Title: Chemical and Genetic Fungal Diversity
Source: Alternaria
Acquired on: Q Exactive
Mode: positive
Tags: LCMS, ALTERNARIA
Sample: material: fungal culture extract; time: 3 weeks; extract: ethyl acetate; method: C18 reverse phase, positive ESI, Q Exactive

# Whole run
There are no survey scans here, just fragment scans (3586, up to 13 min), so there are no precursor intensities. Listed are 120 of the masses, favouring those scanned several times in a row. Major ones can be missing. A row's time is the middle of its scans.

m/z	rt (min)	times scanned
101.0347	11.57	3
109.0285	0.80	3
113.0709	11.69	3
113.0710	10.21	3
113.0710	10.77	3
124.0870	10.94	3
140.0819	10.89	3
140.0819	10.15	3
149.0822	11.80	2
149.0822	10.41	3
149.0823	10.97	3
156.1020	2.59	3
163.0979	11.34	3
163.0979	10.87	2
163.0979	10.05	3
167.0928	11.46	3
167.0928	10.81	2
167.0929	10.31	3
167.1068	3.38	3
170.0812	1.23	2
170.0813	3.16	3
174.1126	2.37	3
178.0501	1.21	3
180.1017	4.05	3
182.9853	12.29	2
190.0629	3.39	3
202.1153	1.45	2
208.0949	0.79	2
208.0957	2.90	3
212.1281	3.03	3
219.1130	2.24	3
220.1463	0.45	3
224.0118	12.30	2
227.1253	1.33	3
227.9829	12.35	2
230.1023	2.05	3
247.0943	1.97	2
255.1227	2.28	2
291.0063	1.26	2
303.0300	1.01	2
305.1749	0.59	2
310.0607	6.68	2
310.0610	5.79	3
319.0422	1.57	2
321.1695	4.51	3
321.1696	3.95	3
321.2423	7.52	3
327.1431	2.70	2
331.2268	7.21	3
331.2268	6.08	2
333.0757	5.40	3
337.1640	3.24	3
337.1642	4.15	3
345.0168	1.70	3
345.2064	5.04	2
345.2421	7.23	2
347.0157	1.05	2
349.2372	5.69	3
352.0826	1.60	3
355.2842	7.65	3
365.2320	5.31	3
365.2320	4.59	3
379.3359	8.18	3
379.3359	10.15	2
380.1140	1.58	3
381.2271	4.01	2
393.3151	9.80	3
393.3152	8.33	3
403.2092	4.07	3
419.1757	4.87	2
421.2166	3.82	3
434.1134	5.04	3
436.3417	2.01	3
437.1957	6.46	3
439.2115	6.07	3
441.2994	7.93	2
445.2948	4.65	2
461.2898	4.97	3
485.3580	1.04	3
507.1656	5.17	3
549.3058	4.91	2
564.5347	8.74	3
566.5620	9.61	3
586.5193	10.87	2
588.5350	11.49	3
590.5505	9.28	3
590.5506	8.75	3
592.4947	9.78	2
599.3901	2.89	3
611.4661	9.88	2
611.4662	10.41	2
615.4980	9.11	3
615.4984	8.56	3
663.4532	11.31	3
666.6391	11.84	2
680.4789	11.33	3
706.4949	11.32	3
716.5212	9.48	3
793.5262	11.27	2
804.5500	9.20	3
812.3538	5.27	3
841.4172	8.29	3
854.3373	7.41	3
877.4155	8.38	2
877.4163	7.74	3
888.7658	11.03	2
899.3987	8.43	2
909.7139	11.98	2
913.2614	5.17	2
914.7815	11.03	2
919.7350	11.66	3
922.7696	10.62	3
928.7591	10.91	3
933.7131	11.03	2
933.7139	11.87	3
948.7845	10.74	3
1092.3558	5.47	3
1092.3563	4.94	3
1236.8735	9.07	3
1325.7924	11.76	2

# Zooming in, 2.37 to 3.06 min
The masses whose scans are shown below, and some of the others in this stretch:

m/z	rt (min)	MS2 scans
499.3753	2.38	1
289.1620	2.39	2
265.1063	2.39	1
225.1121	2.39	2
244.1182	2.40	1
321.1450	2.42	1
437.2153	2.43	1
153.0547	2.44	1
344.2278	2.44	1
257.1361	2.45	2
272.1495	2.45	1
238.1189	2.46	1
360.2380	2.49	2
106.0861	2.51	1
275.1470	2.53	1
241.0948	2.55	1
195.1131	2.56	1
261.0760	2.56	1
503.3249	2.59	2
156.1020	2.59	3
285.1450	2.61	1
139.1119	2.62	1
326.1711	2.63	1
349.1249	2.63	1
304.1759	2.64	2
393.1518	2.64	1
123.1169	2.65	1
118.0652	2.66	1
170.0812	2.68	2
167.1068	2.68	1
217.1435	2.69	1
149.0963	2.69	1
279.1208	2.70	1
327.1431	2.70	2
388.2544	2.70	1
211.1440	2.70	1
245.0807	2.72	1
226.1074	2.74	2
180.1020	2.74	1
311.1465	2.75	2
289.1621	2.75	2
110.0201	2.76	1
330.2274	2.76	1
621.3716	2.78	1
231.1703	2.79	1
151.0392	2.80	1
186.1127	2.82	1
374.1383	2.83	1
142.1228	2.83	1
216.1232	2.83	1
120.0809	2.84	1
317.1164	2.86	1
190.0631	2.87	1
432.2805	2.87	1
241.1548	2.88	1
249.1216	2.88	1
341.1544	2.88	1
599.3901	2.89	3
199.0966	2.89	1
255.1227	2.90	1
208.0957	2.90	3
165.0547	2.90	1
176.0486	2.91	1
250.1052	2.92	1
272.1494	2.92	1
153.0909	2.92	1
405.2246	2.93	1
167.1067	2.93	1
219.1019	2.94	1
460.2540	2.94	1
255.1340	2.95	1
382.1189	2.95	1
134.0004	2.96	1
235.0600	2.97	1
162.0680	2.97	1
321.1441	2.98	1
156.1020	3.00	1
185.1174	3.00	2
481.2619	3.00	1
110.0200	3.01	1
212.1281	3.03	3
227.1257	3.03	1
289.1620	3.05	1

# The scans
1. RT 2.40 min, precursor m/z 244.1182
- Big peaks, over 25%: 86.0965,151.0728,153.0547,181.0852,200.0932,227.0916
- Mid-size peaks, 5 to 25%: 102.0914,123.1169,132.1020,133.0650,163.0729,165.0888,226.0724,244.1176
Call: Composition C11H18NO5+; not identified further.
Peaks: 123.1169 = C9H15+; 133.0650 = C9H9O+; 153.0547 = C8H9O3+ (C3H9NO2 lost); 181.0852 = C10H13O3+ (CH5NO2 lost); 227.0916 = C11H15O5+ (NH3 lost); 244.1176 = C11H18NO5+ (precursor)

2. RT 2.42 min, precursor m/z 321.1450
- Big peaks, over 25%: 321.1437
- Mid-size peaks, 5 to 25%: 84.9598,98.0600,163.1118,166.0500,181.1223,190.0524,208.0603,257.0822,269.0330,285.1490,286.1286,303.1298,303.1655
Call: Likely formula C16H20N2O5 ([M+H]+, ion C16H21N2O5+). This scan alone may not settle the call.
Peaks: 98.0600 = C5H8NO+; 163.1118 = C11H15O+; 166.0500 = C8H8NO3+; 181.1223 = C11H17O2+; 208.0603 = C10H10NO4+; 321.1437 = C16H21N2O5+ (precursor)

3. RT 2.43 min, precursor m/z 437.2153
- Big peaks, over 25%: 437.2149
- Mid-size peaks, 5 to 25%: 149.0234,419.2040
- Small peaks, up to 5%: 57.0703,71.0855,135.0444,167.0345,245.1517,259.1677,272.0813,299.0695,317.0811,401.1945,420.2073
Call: Likely formula C21H34O8 ([M+Na]+, ion C21H34NaO8+).
Peaks: 57.0703 = C4H9+; 71.0855 = C5H11+; 135.0444 = C8H7O2+; 149.0234 = C8H5O3+; 167.0345 = C8H7O4+; 245.1517 = C14H22NaO2+; 259.1677 = C15H24NaO2+; 419.2040 = C21H32NaO7+ (H2O lost); 437.2149 = C21H34NaO8+ (precursor)

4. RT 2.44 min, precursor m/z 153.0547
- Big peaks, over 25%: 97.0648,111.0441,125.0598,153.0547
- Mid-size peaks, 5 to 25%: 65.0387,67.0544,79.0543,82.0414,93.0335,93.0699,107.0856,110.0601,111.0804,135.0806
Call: Composition C8H9O3+; not identified further.
Peaks: 65.0387 = C5H5+ (C3H4O3 lost); 67.0544 = C5H7+ (C3H2O3 lost); 79.0543 = C6H7+ (C2H2O3 lost); 93.0335 = C6H5O+ (C2H4O2 lost); 97.0648 = C6H9O+ (C2O2 lost); 111.0441 = C6H7O2+ (C2H2O lost); 125.0598 = C7H9O2+ (CO lost); 153.0547 = C8H9O3+ (precursor)

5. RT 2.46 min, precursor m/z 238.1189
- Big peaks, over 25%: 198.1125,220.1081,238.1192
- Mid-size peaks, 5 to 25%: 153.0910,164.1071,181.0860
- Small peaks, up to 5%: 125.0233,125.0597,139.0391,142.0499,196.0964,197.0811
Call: Tentative composition C11H16N3O3+. This scan alone may not settle the call.
Peaks: 153.0910 = C9H13O2+ (C2H3N3O lost); 164.1071 = C10H14NO+ (CH2N2O2 lost); 181.0860 = C10H13O3+ (CH3N3 lost); 198.1125 = C10H16NO3+ (CN2 lost); 220.1081 = C11H14N3O2+ (H2O lost); 238.1192 = C11H16N3O3+ (precursor)

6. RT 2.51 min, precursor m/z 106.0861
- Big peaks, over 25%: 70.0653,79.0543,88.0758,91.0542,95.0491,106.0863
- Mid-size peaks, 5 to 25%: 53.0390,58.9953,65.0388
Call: Composition C4H12NO2+; not identified further.

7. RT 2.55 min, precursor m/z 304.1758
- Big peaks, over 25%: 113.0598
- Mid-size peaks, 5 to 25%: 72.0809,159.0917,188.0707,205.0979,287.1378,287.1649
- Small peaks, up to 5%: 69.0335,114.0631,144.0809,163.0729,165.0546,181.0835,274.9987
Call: Composition C14H26NO6+; not identified further.
Peaks: 113.0598 = C6H9O2+; 165.0546 = C9H9O3+; 188.0707 = C11H10NO2+

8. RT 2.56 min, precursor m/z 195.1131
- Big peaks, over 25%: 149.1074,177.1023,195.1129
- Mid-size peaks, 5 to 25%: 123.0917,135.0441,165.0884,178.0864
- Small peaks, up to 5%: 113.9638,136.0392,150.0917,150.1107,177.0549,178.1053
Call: Composition C10H15N2O2+; not identified further.
Peaks: 123.0917 = C7H11N2+ (C3H4O2 lost); 135.0441 = C8H7O2+ (C2H8N2 lost); 136.0392 = C7H6NO2+ (C3H9N lost); 149.1074 = C9H13N2+ (CH2O2 lost); 177.1023 = C10H13N2O+ (H2O lost); 178.0864 = C10H12NO2+ (NH3 lost); 195.1129 = C10H15N2O2+ (precursor)
Ranked candidates for C10H14N2O2 [M+H]+: 3-ethyl-4-(1H-imidazol-5-ylmethyl)oxolan-2-one, CCC1C(=O)OCC1Cc1cnc[nH]1, p=0.11; Laccarin, CC(O)=C1C(O)=NC2C1=NCCC2C, p=0.07; 3-(4,5,6,7-tetrahydro-1H-benzimidazol-2-yl)propanoic acid, O=C(O)CCc1nc2c([nH]1)CCCC2, p=0.04; other, p=0.78

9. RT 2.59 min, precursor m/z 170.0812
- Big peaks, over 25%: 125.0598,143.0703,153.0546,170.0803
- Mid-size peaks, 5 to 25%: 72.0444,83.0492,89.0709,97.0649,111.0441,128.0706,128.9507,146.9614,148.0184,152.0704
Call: Composition C8H12NO3+; not identified further.
Peaks: 72.0444 = C3H6NO+ (C5H6O2 lost); 83.0492 = C5H7O+ (C3H5NO2 lost); 97.0649 = C6H9O+ (C2H3NO2 lost); 111.0441 = C6H7O2+ (C2H5NO lost); 125.0598 = C7H9O2+ (CH3NO lost); 128.0706 = C6H10NO2+ (C2H2O lost); 143.0703 = C7H11O3+ (HCN lost); 152.0704 = C8H10NO2+ (H2O lost); 153.0546 = C8H9O3+ (NH3 lost); 170.0803 = C8H12NO3+ (precursor)

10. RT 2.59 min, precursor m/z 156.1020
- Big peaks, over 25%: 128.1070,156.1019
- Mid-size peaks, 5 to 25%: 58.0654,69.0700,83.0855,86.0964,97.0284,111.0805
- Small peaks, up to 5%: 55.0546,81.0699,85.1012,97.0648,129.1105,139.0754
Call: Composition C8H14NO2+; not identified further.
Peaks: 58.0654 = C3H8N+ (C5H6O2 lost); 69.0700 = C5H9+ (C3H5NO2 lost); 83.0855 = C6H11+ (C2H3NO2 lost); 85.1012 = C6H13+ (C2HNO2 lost); 86.0964 = C5H12N+ (C3H2O2 lost); 97.0284 = C5H5O2+ (C3H9N lost); 97.0648 = C6H9O+ (C2H5NO lost); 111.0805 = C7H11O+ (CH3NO lost); 128.1070 = C7H14NO+ (CO lost); 156.1019 = C8H14NO2+ (precursor)

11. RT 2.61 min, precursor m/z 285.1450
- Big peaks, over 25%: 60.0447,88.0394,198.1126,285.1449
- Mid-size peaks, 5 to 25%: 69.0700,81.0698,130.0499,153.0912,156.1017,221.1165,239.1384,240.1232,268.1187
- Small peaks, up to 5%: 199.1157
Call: Composition C13H21N2O5+; not identified further. Likely class: Carboxylic acids and derivatives.
Peaks: 60.0447 = C2H6NO+; 69.0700 = C5H9+; 81.0698 = C6H9+; 88.0394 = C3H6NO2+; 130.0499 = C5H8NO3+; 153.0912 = C9H13O2+; 156.1017 = C8H14NO2+; 198.1126 = C10H16NO3+ (C3H5NO2 lost); 239.1384 = C12H19N2O3+ (CH2O2 lost); 240.1232 = C12H18NO4+ (CH3NO lost); 268.1187 = C13H18NO5+ (NH3 lost); 285.1449 = C13H21N2O5+ (precursor)

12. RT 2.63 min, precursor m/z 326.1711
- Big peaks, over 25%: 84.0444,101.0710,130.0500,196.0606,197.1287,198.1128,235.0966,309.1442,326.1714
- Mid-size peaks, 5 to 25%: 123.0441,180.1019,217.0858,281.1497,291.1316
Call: Composition C15H24N3O5+; not identified further.
Peaks: 84.0444 = C4H6NO+; 101.0710 = C4H9N2O+; 123.0441 = C7H7O2+; 130.0500 = C5H8NO3+; 180.1019 = C10H14NO2+; 196.0606 = C9H10NO4+; 197.1287 = C10H17N2O2+; 198.1128 = C10H16NO3+; 217.0858 = C13H13O3+; 235.0966 = C13H15O4+ (C2H9N3O lost); 281.1497 = C14H21N2O4+ (CH3NO lost); 309.1442 = C15H21N2O5+ (NH3 lost); 326.1714 = C15H24N3O5+ (precursor)

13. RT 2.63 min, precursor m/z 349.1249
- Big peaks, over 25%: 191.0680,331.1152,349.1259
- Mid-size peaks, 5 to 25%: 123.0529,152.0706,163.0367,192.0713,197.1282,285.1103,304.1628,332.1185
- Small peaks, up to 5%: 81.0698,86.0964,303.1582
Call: Precursor loses H2O to 331.1152. Fragments with one fitting formula: 152.0706 C8H10NO2+.

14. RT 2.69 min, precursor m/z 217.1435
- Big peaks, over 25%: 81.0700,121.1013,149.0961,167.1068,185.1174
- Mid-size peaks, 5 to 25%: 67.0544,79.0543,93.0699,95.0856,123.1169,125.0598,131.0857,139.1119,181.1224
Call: Likely formula C11H20O4 ([M+H]+, ion C11H21O4+).
Peaks: 67.0544 = C5H7+; 79.0543 = C6H7+; 81.0700 = C6H9+; 93.0699 = C7H9+; 95.0856 = C7H11+; 121.1013 = C9H13+; 123.1169 = C9H15+ (C2H6O4 lost); 131.0857 = C10H11+; 139.1119 = C9H15O+ (C2H6O3 lost); 149.0961 = C10H13O+; 167.1068 = C10H15O2+; 181.1224 = C11H17O2+ (2 H2O lost); 185.1174 = C10H17O3+ (CH4O lost)

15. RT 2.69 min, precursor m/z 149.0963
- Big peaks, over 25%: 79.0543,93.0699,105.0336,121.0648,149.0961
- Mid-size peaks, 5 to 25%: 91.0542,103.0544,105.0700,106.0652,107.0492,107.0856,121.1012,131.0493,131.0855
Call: Composition C10H13O+; not identified further.
Peaks: 79.0543 = C6H7+ (C4H6O lost); 91.0542 = C7H7+ (C3H6O lost); 93.0699 = C7H9+ (C3H4O lost); 103.0544 = C8H7+ (C2H6O lost); 105.0336 = C7H5O+ (C3H8 lost); 105.0700 = C8H9+ (C2H4O lost); 107.0492 = C7H7O+ (C3H6 lost); 107.0856 = C8H11+ (C2H2O lost); 121.0648 = C8H9O+ (C2H4 lost); 121.1012 = C9H13+ (CO lost); 131.0855 = C10H11+ (H2O lost); 149.0961 = C10H13O+ (precursor)

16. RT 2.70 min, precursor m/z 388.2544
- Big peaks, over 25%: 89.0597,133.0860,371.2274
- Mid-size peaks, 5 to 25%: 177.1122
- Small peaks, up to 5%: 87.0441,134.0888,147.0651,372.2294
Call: [M+NH4]+ of C16H34O9: Octaethylene glycol, OCCOCCOCCOCCOCCOCCOCCOCCO.
Peaks: 89.0597 = C4H9O2+ from *CCOCCO; 133.0860 = C6H13O3+ from *CCOCCOCCO; 177.1122 = C8H17O4+ from *CCOCCOCCOCCO; 371.2274 = C16H35O9+ (NH3 lost)
Ranked candidates for C16H34O9 [M+NH4]+: Octaethylene glycol, OCCOCCOCCOCCOCCOCCOCCOCCO, p=0.91; other, p=0.09

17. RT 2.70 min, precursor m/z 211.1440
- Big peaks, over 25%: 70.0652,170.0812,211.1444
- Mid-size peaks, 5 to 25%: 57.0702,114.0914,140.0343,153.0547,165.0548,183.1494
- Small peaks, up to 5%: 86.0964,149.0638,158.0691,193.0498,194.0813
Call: Likely formula C11H18N2O2 ([M+H]+, ion C11H19N2O2+).
Peaks: 57.0702 = C4H9+; 70.0652 = C4H8N+; 86.0964 = C5H12N+; 114.0914 = C6H12NO+ (C5H7NO lost); 183.1494 = C10H19N2O+ (CO lost); 211.1444 = C11H19N2O2+ (precursor)
Ranked candidates for C11H18N2O2 [M+H]+: Cyclo(proline-leucine), CC(C)CC1NC(=O)C2CCCN2C1=O, p=0.12; other, p=0.88

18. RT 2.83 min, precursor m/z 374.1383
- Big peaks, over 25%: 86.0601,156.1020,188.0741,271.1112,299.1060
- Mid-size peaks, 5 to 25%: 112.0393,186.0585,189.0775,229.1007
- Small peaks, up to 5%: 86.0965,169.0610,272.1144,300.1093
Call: Likely formula C15H23N3O6S ([M+H]+, ion C15H24N3O6S+). Likely class: Carboxylic acids and derivatives.
Peaks: 86.0601 = C4H8NO+; 86.0965 = C5H12N+; 112.0393 = C5H6NO2+; 156.1020 = C8H14NO2+; 169.0610 = C7H9N2O3+; 186.0585 = C8H12NO2S+; 188.0741 = C8H14NO2S+; 229.1007 = C10H17N2O2S+; 271.1112 = C12H19N2O3S+; 299.1060 = C13H19N2O4S+ (C2H5NO2 lost)

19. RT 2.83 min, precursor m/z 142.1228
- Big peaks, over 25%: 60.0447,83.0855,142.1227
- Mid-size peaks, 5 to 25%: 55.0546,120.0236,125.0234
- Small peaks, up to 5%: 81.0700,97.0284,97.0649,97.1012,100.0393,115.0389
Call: Likely formula C8H15NO ([M+H]+, ion C8H16NO+).
Peaks: 55.0546 = C4H7+ (C4H9NO lost); 60.0447 = C2H6NO+ (C6H10 lost); 83.0855 = C6H11+ (C2H5NO lost); 142.1227 = C8H16NO+ (precursor)
Ranked candidates for C8H15NO [M+H]+: N-Cyclohexylacetamide, CC(=O)NC1CCCCC1, p=0.47; other, p=0.53

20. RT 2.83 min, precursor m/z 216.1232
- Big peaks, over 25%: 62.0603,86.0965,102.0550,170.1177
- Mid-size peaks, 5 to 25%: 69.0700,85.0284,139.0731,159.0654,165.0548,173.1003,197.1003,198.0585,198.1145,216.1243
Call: Likely formula C10H17NO4 ([M+H]+, ion C10H18NO4+). Likely class: Carboxylic acids and derivatives.
Peaks: 62.0603 = C2H8NO+; 69.0700 = C5H9+; 85.0284 = C4H5O2+; 86.0965 = C5H12N+; 102.0550 = C4H8NO2+; 159.0654 = C7H11O4+ (C3H7N lost); 170.1177 = C9H16NO2+ (CH2O2 lost); 216.1243 = C10H18NO4+ (precursor)

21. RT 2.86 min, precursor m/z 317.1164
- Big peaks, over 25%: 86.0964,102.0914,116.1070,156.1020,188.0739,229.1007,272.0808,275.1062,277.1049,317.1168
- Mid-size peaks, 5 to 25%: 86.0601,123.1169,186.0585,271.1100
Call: Likely formula C13H20N2O5S ([M+H]+, ion C13H21N2O5S+).
Peaks: 86.0601 = C4H8NO+; 86.0964 = C5H12N+; 102.0914 = C5H12NO+; 116.1070 = C6H14NO+; 123.1169 = C9H15+; 156.1020 = C8H14NO2+; 186.0585 = C8H12NO2S+; 188.0739 = C8H14NO2S+; 229.1007 = C10H17N2O2S+ (C3H4O3 lost); 275.1062 = C11H19N2O4S+ (C2H2O lost); 317.1168 = C13H21N2O5S+ (precursor)

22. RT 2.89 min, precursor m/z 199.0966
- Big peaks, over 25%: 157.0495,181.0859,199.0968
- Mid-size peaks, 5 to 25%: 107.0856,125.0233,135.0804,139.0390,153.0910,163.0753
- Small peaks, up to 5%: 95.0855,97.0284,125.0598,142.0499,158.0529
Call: Elutes with scan 20, and the two masses fit one molecule, C10H17NO4, as [M+H]+ there and [M+H-NH3]+ here. The ion is then C10H15O4+.
Peaks: 97.0284 = C5H5O2+; 107.0856 = C8H11+ (C2H4O4 lost); 125.0598 = C7H9O2+ (C3H6O2 lost); 135.0804 = C9H11O+ (CH2O2 + H2O lost); 139.0390 = C7H7O3+ (C3H8O lost); 153.0910 = C9H13O2+ (CH2O2 lost); 157.0495 = C7H9O4+ (C3H6 lost); 163.0753 = C10H11O2+ (2 H2O lost); 181.0859 = C10H13O3+ (H2O lost); 199.0968 = C10H15O4+ (precursor)

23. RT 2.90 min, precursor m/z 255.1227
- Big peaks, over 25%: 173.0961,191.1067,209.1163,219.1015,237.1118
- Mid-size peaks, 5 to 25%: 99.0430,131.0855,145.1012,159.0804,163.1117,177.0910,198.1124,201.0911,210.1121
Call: Composition C13H19O5+; not identified further.
Peaks: 131.0855 = C10H11+; 145.1012 = C11H13+; 159.0804 = C11H11O+; 163.1117 = C11H15O+ (C2H4O4 lost); 173.0961 = C12H13O+; 177.0910 = C11H13O2+ (C2H6O3 lost); 191.1067 = C12H15O2+ (CH2O2 + H2O lost); 201.0911 = C13H13O2+ (3 H2O lost); 209.1163 = C12H17O3+ (CH2O2 lost); 219.1015 = C13H15O3+ (2 H2O lost); 237.1118 = C13H17O4+ (H2O lost)

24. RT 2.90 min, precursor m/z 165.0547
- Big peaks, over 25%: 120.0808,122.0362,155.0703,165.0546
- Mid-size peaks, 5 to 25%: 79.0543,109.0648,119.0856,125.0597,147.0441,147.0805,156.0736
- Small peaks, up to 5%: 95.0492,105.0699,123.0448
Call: Fragments with one fitting formula: 125.0597 C7H9O2+, 109.0648 C7H9O+, 79.0543 C6H7+.

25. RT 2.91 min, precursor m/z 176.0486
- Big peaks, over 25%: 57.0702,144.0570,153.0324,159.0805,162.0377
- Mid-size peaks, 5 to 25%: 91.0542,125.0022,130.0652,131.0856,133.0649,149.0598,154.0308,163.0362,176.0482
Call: Fragments with one fitting formula: 57.0702 C4H9+.

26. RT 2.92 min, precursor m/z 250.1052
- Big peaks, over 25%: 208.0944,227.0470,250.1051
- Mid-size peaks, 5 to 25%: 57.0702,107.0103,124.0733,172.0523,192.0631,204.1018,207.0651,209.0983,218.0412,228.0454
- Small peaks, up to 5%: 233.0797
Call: Likely formula C11H17NO4 ([M+Na]+, ion C11H17NNaO4+).

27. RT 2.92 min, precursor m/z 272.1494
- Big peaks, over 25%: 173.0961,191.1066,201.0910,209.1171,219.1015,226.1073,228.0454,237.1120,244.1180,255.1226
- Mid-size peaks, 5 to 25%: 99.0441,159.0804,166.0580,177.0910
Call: Composition C13H22NO5+; not identified further.
Peaks: 99.0441 = C5H7O2+; 159.0804 = C11H11O+; 173.0961 = C12H13O+; 177.0910 = C11H13O2+; 191.1066 = C12H15O2+; 201.0910 = C13H13O2+; 209.1171 = C12H17O3+ (CH5NO2 lost); 219.1015 = C13H15O3+ (2 H2O + NH3 lost); 226.1073 = C11H16NO4+ (C2H6O lost); 237.1120 = C13H17O4+ (H2O + NH3 lost); 244.1180 = C11H18NO5+ (C2H4 lost); 255.1226 = C13H19O5+ (NH3 lost)

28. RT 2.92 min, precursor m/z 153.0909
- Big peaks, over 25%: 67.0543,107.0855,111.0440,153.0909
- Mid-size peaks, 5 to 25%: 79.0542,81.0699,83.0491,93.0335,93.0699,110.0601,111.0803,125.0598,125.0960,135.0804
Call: Composition C9H13O2+; not identified further.
Peaks: 67.0543 = C5H7+ (C4H6O2 lost); 79.0542 = C6H7+ (C3H6O2 lost); 81.0699 = C6H9+ (C3H4O2 lost); 83.0491 = C5H7O+ (C4H6O lost); 93.0335 = C6H5O+ (C3H8O lost); 93.0699 = C7H9+ (C2H4O2 lost); 107.0855 = C8H11+ (CH2O2 lost); 111.0440 = C6H7O2+ (C3H6 lost); 111.0803 = C7H11O+ (C2H2O lost); 125.0598 = C7H9O2+ (C2H4 lost); 125.0960 = C8H13O+ (CO lost); 135.0804 = C9H11O+ (H2O lost); 153.0909 = C9H13O2+ (precursor)

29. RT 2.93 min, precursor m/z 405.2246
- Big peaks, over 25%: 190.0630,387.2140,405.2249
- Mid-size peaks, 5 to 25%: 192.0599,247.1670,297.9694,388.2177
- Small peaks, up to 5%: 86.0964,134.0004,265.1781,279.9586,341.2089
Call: Likely formula C21H34O6 ([M+Na]+, ion C21H34NaO6+). Likely class: Prenol lipids.
Peaks: 190.0630 = C11H10O3+•; 247.1670 = C14H24NaO2+; 387.2140 = C21H32NaO5+ (H2O lost); 405.2249 = C21H34NaO6+ (precursor)

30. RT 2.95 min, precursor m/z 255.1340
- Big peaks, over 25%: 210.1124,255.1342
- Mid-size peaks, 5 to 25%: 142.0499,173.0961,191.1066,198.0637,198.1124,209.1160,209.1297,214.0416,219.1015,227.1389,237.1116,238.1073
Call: Likely formula C12H18N2O4 ([M+H]+, ion C12H19N2O4+).
Peaks: 142.0499 = C6H8NO3+; 198.0637 = C8H10N2O4+•; 198.1124 = C10H16NO3+ (C2H3NO lost); 210.1124 = C11H16NO3+ (CH3NO lost); 227.1389 = C11H19N2O3+ (CO lost); 238.1073 = C12H16NO4+ (NH3 lost); 255.1342 = C12H19N2O4+ (precursor)

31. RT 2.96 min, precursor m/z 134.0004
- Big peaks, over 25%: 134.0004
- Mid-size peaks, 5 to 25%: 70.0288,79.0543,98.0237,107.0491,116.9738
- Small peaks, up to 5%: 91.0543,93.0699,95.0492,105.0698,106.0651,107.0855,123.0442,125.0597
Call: Likely formula C4H4ClNO2 ([M+H]+, ion C4H5ClNO2+).
Peaks: 70.0288 = C3H4NO+ (CHClO lost); 98.0237 = C4H4NO2+ (HCl lost); 116.9738 = C4H2ClO2+ (NH3 lost); 134.0004 = C4H5ClNO2+ (precursor)
Ranked candidates for C4H4ClNO2 [M+H]+: 3-chloro-1H-pyrrole-2,5-diol, Oc1cc(Cl)c(O)[nH]1, p=0.10; other, p=0.90

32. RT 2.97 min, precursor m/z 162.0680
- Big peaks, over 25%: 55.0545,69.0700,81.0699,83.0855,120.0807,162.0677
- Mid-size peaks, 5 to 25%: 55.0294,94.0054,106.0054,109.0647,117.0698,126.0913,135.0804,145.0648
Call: Precursor loses HCl to 126.0913, C4H8 to 106.0054, C5H8 to 94.0054. Fragments with one fitting formula: 126.0913 C7H12NO+, 117.0698 C9H9+, 109.0647 C7H9O+, 83.0855 C6H11+, 81.0699 C6H9+, 69.0700 C5H9+, 55.0545 C4H7+, 55.0294 C2H3N2+.

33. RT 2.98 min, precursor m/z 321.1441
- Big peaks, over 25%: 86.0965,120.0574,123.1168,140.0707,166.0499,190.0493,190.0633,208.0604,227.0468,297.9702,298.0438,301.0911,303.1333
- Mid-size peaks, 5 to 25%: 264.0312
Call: Precursor loses H2O to 303.1333. Fragments with one fitting formula: 140.0707 C7H10NO2+, 123.1168 C9H15+, 86.0965 C5H12N+.

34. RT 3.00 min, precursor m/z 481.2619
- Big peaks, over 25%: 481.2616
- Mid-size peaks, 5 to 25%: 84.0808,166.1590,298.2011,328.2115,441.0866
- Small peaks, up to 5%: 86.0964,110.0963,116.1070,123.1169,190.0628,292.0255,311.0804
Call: Fragments with one fitting formula: 166.1590 C11H20N+, 123.1169 C9H15+, 110.0963 C7H12N+, 84.0808 C5H10N+.

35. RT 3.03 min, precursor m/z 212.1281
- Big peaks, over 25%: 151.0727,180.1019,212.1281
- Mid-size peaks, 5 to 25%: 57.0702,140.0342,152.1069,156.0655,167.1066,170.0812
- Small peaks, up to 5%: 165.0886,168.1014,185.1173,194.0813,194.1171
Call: Likely formula C11H17NO3 ([M+H]+, ion C11H18NO3+).
Peaks: 57.0702 = C4H9+; 140.0342 = C6H6NO3+ (C5H12 lost); 152.1069 = C9H14NO+ (C2H4O2 lost); 156.0655 = C7H10NO3+ (C4H8 lost); 167.1066 = C10H15O2+ (CH3NO lost); 168.1014 = C9H14NO2+ (C2H4O lost); 170.0812 = C8H12NO3+ (C3H6 lost); 180.1019 = C10H14NO2+ (CH4O lost); 185.1173 = C10H17O3+ (HCN lost); 194.1171 = C11H16NO2+ (H2O lost); 212.1281 = C11H18NO3+ (precursor)

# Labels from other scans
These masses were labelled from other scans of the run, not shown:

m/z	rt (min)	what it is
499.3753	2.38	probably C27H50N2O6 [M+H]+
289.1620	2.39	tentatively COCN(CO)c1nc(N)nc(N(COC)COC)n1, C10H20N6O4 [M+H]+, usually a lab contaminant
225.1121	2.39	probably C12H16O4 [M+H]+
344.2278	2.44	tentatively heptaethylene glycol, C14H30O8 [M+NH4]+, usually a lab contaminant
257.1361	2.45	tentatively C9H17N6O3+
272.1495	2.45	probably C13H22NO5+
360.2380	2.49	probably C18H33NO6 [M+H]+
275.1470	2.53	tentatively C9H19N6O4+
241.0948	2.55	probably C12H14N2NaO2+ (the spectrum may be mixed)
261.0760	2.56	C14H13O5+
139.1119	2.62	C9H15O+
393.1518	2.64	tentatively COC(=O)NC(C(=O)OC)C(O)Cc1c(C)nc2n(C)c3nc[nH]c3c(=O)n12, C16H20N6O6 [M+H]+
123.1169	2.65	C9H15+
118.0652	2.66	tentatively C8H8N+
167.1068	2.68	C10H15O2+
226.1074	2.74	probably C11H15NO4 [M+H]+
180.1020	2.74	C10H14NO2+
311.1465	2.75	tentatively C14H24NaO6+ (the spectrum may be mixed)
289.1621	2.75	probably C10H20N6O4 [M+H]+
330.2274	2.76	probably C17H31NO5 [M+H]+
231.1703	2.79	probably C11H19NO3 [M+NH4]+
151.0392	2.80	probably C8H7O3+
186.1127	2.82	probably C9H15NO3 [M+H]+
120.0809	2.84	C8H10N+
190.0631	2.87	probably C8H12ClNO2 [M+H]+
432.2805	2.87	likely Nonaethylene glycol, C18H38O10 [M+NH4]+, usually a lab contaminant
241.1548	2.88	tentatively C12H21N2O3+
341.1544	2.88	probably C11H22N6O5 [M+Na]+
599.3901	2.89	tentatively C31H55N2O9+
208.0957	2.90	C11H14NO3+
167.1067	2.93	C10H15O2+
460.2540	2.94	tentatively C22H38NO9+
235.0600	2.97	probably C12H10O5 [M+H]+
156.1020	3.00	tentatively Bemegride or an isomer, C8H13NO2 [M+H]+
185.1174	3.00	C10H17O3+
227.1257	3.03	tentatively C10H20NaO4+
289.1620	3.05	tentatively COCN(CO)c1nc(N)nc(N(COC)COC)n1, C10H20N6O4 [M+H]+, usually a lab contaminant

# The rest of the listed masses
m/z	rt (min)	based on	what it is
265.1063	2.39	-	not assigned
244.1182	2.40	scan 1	C11H18NO5+
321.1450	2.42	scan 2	probably C16H20N2O5 [M+H]+
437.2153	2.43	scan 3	probably C21H34O8 [M+Na]+
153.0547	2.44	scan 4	C8H9O3+
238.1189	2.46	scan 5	tentatively C11H16N3O3+
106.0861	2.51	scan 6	probably C4H12NO2+
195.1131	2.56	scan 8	C10H15N2O2+
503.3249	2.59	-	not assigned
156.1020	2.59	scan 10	C8H14NO2+
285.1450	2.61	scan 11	C13H21N2O5+
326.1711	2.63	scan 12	C15H24N3O5+
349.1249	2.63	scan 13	not assigned
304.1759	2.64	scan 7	C14H26NO6+
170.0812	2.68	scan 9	C8H12NO3+
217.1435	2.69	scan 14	probably C11H20O4 [M+H]+
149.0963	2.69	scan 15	C10H13O+
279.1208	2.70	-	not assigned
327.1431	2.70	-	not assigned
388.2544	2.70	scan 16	Octaethylene glycol, C16H34O9 [M+NH4]+, usually a lab contaminant
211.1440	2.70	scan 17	probably C11H18N2O2 [M+H]+
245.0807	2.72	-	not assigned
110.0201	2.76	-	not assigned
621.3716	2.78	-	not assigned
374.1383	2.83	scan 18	probably C15H23N3O6S [M+H]+
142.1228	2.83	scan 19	probably C8H15NO [M+H]+
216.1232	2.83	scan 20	probably C10H17NO4 [M+H]+
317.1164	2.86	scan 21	probably C13H20N2O5S [M+H]+
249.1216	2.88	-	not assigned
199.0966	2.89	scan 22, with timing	probably [M+H-NH3]+ of the molecule that gives 216.1232 (C10H17NO4)
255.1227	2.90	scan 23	C13H19O5+
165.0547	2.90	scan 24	not assigned
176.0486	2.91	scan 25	not assigned
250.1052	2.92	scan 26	probably C11H17NO4 [M+Na]+
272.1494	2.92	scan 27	C13H22NO5+
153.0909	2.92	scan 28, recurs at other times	C9H13O2+ (perhaps background, or a peak's tail)
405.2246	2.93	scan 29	probably C21H34O6 [M+Na]+
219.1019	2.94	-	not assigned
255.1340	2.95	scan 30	probably C12H18N2O4 [M+H]+
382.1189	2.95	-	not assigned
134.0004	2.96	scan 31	probably C4H4ClNO2 [M+H]+
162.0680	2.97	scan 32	not assigned
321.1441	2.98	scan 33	not assigned
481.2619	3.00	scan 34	not assigned
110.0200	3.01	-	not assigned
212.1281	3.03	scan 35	probably C11H17NO3 [M+H]+

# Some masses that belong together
- At 2.83 min, 2 masses probably come from one molecule, C10H17NO4: 216.1232 [M+H]+ and 199.0966 [M+H-NH3]+.